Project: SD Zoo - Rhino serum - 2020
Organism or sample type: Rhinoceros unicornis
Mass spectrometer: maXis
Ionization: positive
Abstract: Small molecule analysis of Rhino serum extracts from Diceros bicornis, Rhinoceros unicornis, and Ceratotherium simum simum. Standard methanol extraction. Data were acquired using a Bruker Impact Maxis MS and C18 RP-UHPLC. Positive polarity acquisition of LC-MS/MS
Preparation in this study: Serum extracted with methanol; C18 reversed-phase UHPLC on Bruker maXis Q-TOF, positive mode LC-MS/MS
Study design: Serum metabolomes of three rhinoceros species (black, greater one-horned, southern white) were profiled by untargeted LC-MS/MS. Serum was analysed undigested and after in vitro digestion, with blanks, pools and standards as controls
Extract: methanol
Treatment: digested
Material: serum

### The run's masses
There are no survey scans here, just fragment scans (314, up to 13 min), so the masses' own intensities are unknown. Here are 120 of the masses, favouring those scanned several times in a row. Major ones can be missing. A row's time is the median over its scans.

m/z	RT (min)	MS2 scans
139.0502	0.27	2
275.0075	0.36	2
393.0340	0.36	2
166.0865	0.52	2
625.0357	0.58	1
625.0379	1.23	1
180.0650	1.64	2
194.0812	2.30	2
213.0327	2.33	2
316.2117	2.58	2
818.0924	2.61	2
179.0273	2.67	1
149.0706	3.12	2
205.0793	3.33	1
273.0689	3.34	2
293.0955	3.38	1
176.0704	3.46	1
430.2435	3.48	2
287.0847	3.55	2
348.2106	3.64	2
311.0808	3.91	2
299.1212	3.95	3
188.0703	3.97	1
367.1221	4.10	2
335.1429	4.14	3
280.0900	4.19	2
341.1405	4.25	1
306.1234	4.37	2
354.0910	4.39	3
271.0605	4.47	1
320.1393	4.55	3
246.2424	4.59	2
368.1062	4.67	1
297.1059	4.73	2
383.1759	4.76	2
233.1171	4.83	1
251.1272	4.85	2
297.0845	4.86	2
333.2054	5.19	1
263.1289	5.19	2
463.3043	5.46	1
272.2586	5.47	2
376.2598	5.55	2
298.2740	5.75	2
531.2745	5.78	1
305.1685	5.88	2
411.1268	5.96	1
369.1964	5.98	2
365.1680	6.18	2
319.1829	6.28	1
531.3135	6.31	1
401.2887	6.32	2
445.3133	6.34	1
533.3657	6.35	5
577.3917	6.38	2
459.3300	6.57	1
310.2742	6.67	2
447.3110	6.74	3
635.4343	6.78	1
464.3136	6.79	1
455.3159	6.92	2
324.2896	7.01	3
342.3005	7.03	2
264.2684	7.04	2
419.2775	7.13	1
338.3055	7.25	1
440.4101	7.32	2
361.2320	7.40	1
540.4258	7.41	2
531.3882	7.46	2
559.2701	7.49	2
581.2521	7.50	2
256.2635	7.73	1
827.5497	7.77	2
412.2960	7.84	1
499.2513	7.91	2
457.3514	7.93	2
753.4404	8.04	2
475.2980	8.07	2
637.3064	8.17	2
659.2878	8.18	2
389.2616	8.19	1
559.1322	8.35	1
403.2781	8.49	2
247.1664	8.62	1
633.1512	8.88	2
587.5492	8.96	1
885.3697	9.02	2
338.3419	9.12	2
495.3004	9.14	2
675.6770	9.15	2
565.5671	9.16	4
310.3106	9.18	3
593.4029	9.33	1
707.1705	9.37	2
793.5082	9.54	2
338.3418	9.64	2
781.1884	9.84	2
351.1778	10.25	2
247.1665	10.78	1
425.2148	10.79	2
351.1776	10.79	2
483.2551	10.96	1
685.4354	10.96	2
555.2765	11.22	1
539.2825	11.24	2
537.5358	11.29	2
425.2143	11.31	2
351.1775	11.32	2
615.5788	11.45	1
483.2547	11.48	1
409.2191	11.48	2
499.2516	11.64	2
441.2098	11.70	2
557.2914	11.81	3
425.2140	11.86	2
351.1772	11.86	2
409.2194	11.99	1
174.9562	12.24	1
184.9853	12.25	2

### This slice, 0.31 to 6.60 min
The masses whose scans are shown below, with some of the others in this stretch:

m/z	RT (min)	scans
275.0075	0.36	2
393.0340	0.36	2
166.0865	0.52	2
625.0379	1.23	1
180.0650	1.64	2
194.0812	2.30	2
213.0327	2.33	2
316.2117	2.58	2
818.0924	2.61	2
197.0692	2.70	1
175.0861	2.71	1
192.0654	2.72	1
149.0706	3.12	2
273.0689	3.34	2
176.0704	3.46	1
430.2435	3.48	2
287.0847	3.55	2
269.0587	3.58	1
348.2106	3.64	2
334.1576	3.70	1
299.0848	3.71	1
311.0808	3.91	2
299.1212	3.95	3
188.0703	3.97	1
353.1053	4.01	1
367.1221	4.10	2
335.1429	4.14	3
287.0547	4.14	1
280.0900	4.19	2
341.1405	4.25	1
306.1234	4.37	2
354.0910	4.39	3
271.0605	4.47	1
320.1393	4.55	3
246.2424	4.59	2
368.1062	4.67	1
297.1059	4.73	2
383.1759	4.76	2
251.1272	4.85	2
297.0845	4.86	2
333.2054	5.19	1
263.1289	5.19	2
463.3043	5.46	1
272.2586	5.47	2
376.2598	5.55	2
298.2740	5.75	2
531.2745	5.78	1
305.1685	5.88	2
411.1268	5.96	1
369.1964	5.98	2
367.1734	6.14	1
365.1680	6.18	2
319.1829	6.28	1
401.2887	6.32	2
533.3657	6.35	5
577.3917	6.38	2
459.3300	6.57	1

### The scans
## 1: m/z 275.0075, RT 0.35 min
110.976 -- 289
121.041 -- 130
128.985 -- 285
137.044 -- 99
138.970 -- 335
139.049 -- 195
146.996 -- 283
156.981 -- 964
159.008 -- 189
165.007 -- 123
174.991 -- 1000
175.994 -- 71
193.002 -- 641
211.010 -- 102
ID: Reads as metal adduct ion. Confidence 0.84.

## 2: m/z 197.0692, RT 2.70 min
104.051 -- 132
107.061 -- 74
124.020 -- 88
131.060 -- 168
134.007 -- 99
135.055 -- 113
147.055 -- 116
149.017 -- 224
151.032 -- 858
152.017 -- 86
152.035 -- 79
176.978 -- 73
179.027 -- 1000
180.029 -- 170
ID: Composition C10H10N2NaO+; not identified further. This ion alone may not settle the call. Some main peaks are unassigned, so the spectrum may be mixed.

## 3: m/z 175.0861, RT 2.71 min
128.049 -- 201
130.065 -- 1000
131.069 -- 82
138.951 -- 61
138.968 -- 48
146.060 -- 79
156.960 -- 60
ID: Tentatively indole-3-acetamide, NC(=O)Cc1c[nH]c2ccccc12 (C10H10N2O, [M+H]+). Confidence 0.55.
Ranked candidates for C10H10N2O [M+H]+:
- 0.55 indole-3-acetamide, NC(=O)Cc1c[nH]c2ccccc12
- 0.09 (NE)-N-[2-(1H-indol-3-yl)ethylidene]hydroxylamine, ON=CCc1c[nH]c2ccccc12
- 0.36 none of these
Peak formulas, by exact mass:
- 128.049 C9H6N+
- 130.065 C9H8N+
- 146.060 C9H8NO+

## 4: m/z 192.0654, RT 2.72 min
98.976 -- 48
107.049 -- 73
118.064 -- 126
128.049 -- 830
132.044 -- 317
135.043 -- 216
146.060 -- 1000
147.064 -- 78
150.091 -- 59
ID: [M+H]+ of C10H9NO3, probably (2-oxo-2,3-dihydro-1H-indol-3-yl)acetic acid, O=C(O)CC1C(O)=Nc2ccccc21. Confidence 0.87. Likely class: Indoles and derivatives.
Ranked candidates for C10H9NO3 [M+H]+:
- 0.87 (2-oxo-2,3-dihydro-1H-indol-3-yl)acetic acid, O=C(O)CC1C(O)=Nc2ccccc21
- 0.13 none of these
Peak formulas, by exact mass:
- 107.049 C7H7O+
- 128.049 C9H6N+
- 132.044 C8H6NO+
- 146.060 C9H8NO+

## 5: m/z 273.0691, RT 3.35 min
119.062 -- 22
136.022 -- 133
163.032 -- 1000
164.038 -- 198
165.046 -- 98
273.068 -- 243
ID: Ion formula probably C12H14N2NaO2S+. This ion alone may not settle the call. Confidence 0.63.
Peak formulas, by exact mass:
- 136.022 C7H6NS+
- 163.032 C8H7N2S+
- 273.068 C12H14N2NaO2S+ (precursor)

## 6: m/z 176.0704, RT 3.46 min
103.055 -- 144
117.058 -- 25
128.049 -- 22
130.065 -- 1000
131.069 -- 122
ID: [M+H]+ of C10H9NO2, probably Indole-3-acetic acid, O=C(O)Cc1c[nH]c2ccccc12. Confidence 0.71. Likely class: Indoles and derivatives.
Ranked candidates for C10H9NO2 [M+H]+:
- 0.71 Indole-3-acetic acid, O=C(O)Cc1c[nH]c2ccccc12
- 0.29 none of these
Peak formulas, by exact mass:
- 103.055 C8H7+
- 130.065 C9H8N+ indolylmethyl (quinolinium)

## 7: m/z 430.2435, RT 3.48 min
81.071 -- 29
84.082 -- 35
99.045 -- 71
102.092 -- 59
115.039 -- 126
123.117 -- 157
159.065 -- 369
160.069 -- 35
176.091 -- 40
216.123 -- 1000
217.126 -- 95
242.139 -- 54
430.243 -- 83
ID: [M+H]+ of C21H35NO8, probably COC(=O)CCC(=O)OCCN1C(C)(C)CC(OC(=O)CCC(=O)OC)CC1(C)C. Confidence 0.78. Likely class: Carboxylic acids and derivatives.
Ranked candidates for C21H35NO8 [M+H]+:
- 0.78 COC(=O)CCC(=O)OCCN1C(C)(C)CC(OC(=O)CCC(=O)OC)CC1(C)C
- 0.22 none of these
Peak formulas, by exact mass:
- 99.045 C5H7O2+
- 102.092 C5H12NO+
- 115.039 C5H7O3+
- 123.117 C9H15+
- 159.065 C7H11O4+
- 216.123 C10H18NO4+
- 242.139 C12H20NO4+
- 430.243 C21H36NO8+ (precursor)

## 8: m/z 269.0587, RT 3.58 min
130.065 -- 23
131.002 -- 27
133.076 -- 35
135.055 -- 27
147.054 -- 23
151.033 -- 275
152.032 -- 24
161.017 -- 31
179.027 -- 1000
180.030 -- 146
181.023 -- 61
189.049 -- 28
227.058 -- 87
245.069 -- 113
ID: C11H13N2O4S+; most likely C11H12N2O4S as [M+H]+. No structure assigned. Confidence 0.75. Likely class: Benzimidazoles.
Peak formulas, by exact mass:
- 151.033 C7H7N2S+
- 179.027 C8H7N2OS+

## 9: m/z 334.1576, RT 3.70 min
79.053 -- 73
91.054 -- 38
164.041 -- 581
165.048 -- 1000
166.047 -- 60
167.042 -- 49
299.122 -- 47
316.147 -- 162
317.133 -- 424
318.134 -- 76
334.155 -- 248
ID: Neutral losses: NH3 to 317.133, H2O to 316.147. Tentative formulas, best first: C17H24N3O2S+, score 0.68. Assuming C17H24N3O2S+: peaks explained: 317.133 C17H21N2O2S+, 316.147 C17H22N3OS+, 299.122 C17H19N2OS+, 165.048 C8H9N2S+. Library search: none.

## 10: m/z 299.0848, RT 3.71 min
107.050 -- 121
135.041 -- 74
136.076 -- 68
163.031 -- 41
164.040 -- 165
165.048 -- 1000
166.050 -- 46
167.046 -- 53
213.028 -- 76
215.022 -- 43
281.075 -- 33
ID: Formula: undetermined. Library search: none.

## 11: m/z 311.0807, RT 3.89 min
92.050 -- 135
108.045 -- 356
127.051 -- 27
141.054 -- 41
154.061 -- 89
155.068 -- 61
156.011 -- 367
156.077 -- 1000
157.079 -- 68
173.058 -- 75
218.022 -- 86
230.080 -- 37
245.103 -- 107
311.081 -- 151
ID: [M+H]+ of C12H14N4O4S, probably Sulfadimethoxine, COc1cc(NS(=O)(=O)c2ccc(N)cc2)nc(OC)n1. Confidence 0.79. Likely class: Benzene and substituted derivatives.
Ranked candidates for C12H14N4O4S [M+H]+:
- 0.79 Sulfadimethoxine, COc1cc(NS(=O)(=O)c2ccc(N)cc2)nc(OC)n1
- 0.09 sulphamoprine, COc1cc(OC)nc(NS(=O)(=O)c2ccc(N)cc2)n1
- 0.05 Sulfadoxine, COc1ncnc(NS(=O)(=O)c2ccc(N)cc2)c1OC
- 0.07 none of these
Peak formulas, by exact mass:
- 92.050 C6H6N+
- 108.045 C6H6NO+
- 154.061 C6H8N3O2+
- 156.011 C6H6NO2S+
- 156.077 C6H10N3O2+
- 218.022 C6H8N3O4S+
- 245.103 C12H13N4O2+
- 311.081 C12H15N4O4S+ (precursor)

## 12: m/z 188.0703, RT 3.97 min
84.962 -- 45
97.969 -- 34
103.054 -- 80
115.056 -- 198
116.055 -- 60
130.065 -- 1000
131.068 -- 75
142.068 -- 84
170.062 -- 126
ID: Ion formula probably C11H10NO2+. Confidence 0.80.
Peak formulas, by exact mass:
- 103.054 C8H7+
- 130.065 C9H8N+

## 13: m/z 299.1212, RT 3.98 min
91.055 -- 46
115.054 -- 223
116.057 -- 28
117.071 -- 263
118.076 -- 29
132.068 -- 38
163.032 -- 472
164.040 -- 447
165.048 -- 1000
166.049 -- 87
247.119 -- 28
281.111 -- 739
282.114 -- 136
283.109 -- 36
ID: Tentatively Cc1ccc2nc(SCC(C)(O)c3ccccc3)[nH]c2c1 (C17H18N2OS, [M+H]+). Confidence 0.64. Likely class: Benzimidazoles.
Ranked candidates for C17H18N2OS [M+H]+:
- 0.64 Cc1ccc2nc(SCC(C)(O)c3ccccc3)[nH]c2c1
- 0.36 none of these
Peak formulas, by exact mass:
- 91.055 C7H7+
- 115.054 C9H7+
- 117.071 C9H9+
- 163.032 C8H7N2S+
- 164.040 C8H8N2S+•
- 165.048 C8H9N2S+
- 281.111 C17H17N2S+

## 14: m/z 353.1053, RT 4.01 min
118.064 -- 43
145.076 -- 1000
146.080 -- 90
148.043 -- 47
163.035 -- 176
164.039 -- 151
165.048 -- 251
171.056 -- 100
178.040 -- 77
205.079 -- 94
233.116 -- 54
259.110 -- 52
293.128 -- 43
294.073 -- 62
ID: Ion formula probably C18H17N4O2S+. Confidence 0.73.
Peak formulas, by exact mass:
- 145.076 C9H9N2+
- 148.043 C5H10NO2S+
- 165.048 C8H9N2S+
- 171.056 C10H7N2O+
- 205.079 C11H13N2S+
- 293.128 C18H17N2O2+

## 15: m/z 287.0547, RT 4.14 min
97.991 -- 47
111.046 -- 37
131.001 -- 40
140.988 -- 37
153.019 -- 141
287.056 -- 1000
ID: Ion formula probably C15H11O6+.

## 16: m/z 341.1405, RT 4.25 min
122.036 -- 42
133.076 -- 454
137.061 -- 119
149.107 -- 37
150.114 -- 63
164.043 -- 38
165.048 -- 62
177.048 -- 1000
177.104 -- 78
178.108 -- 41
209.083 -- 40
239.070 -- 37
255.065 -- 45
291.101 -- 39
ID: Ion formula probably C20H21O5+. This scan alone may not settle the call. Some main peaks are unassigned, so the spectrum may be mixed.

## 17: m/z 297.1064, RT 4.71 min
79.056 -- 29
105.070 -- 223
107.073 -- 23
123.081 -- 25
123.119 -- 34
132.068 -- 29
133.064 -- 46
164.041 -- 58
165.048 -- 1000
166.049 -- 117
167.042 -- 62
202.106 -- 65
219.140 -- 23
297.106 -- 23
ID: Ion formula probably C17H17N2OS+. Confidence 0.89.
Peak formulas, by exact mass:
- 105.070 C8H9+
- 165.048 C8H9N2S+
- 297.106 C17H17N2OS+ (precursor)

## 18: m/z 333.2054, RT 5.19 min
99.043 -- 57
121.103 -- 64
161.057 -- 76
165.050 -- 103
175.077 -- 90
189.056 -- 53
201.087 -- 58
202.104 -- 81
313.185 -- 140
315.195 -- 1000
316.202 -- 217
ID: Ion formula probably C20H29O4+. Confidence 0.89.
Peak formulas, by exact mass:
- 189.056 C11H9O3+
- 315.195 C20H27O3+
- 316.202 C20H28O3+•

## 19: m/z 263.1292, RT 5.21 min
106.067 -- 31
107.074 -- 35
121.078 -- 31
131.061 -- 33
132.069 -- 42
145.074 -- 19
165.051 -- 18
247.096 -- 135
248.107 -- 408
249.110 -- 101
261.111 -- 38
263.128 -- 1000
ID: Ion formula probably C15H19O4+. This scan alone may not settle the call. Confidence 0.78.
Peak formulas, by exact mass:
- 247.096 C14H15O4+
- 248.107 C14H16O4+•
- 263.128 C15H19O4+ (precursor)

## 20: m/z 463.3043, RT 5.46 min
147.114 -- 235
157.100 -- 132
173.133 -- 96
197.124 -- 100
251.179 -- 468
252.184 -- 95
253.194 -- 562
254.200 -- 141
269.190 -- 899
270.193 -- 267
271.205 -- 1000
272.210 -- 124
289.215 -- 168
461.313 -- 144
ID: By mass alone: 173.133 C13H17+. Formula: undetermined. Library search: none.

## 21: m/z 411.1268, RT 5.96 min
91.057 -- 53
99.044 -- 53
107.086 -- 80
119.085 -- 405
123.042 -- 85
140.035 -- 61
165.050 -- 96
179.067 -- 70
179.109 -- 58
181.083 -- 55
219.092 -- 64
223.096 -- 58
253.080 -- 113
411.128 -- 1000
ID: By mass alone: 140.035 C6H6NO3+, 119.085 C9H11+, 107.086 C8H11+. Formula: undetermined. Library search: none.

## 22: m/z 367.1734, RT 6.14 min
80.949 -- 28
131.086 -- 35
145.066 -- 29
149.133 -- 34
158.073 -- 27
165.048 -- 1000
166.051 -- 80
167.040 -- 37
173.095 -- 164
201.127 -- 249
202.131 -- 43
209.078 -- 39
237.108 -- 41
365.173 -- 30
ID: Ion formula probably C17H28NaO7+. The call may need more than this one scan. Some main peaks are unassigned, so the spectrum may be mixed.

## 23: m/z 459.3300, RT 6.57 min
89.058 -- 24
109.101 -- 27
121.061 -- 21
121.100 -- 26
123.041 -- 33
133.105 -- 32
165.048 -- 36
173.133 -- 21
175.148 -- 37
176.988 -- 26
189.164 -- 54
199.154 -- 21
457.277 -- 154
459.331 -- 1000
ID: By mass alone: 173.133 C13H17+, 109.101 C8H13+. Formula: undetermined. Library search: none.

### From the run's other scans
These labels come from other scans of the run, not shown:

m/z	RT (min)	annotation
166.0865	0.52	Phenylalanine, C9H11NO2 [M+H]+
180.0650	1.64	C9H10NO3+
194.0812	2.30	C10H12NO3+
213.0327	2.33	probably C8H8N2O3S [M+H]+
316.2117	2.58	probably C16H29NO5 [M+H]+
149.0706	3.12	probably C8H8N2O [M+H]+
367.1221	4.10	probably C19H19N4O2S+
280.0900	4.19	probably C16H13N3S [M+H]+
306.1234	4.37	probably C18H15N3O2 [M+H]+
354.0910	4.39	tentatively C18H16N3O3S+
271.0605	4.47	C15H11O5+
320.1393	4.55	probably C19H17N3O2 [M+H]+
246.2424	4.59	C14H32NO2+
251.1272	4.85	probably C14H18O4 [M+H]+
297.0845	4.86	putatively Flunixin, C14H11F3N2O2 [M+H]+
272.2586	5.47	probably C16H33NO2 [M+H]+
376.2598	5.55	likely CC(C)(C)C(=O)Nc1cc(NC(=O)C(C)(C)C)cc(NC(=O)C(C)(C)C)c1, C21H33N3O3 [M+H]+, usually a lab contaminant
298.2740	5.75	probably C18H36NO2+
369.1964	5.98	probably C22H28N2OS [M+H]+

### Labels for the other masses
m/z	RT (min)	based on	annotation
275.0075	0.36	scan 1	probably a metal adduct ion
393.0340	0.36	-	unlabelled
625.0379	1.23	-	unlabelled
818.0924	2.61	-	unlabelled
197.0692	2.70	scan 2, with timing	probably [M+Na]+ of the molecule that gives 175.0861 (tentatively indole-3-acetamide)
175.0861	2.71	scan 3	tentatively indole-3-acetamide, C10H10N2O [M+H]+
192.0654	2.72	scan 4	likely (2-oxo-2,3-dihydro-1H-indol-3-yl)acetic acid, C10H9NO3 [M+H]+
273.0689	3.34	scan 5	tentatively C12H14N2NaO2S+
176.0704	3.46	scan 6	likely Indole-3-acetic acid, C10H9NO2 [M+H]+
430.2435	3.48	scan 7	likely COC(=O)CCC(=O)OCCN1C(C)(C)CC(OC(=O)CCC(=O)OC)CC1(C)C, C21H35NO8 [M+H]+, usually a lab contaminant
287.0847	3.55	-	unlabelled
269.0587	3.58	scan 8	probably C11H12N2O4S [M+H]+
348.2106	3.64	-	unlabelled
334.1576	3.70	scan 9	unlabelled
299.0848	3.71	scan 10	unlabelled
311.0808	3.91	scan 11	likely Sulfadimethoxine, C12H14N4O4S [M+H]+, often an added standard
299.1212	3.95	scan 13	tentatively Cc1ccc2nc(SCC(C)(O)c3ccccc3)[nH]c2c1, C17H18N2OS [M+H]+
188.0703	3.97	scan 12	tentatively C11H10NO2+
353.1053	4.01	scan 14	tentatively C18H17N4O2S+
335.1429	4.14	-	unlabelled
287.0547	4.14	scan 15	tentatively C15H11O6+
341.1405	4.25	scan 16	tentatively C20H21O5+ (the spectrum may be mixed)
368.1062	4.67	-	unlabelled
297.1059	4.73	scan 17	tentatively C17H17N2OS+
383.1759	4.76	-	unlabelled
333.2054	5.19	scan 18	tentatively C20H29O4+
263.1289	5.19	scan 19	tentatively C15H19O4+
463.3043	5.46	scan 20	unlabelled
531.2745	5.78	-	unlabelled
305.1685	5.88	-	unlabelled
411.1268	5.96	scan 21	unlabelled
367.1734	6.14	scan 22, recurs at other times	tentatively C17H28NaO7+ (the spectrum may be mixed) (perhaps background, or a peak's tail)
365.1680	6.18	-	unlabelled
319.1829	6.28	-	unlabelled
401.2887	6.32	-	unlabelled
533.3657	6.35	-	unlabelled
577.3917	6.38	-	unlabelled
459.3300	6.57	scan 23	unlabelled

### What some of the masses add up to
- At 2.71 min, 2 masses probably come from one molecule, tentatively indole-3-acetamide (C10H10N2O): 175.0861 [M+H]+ and 197.0692 [M+Na]+.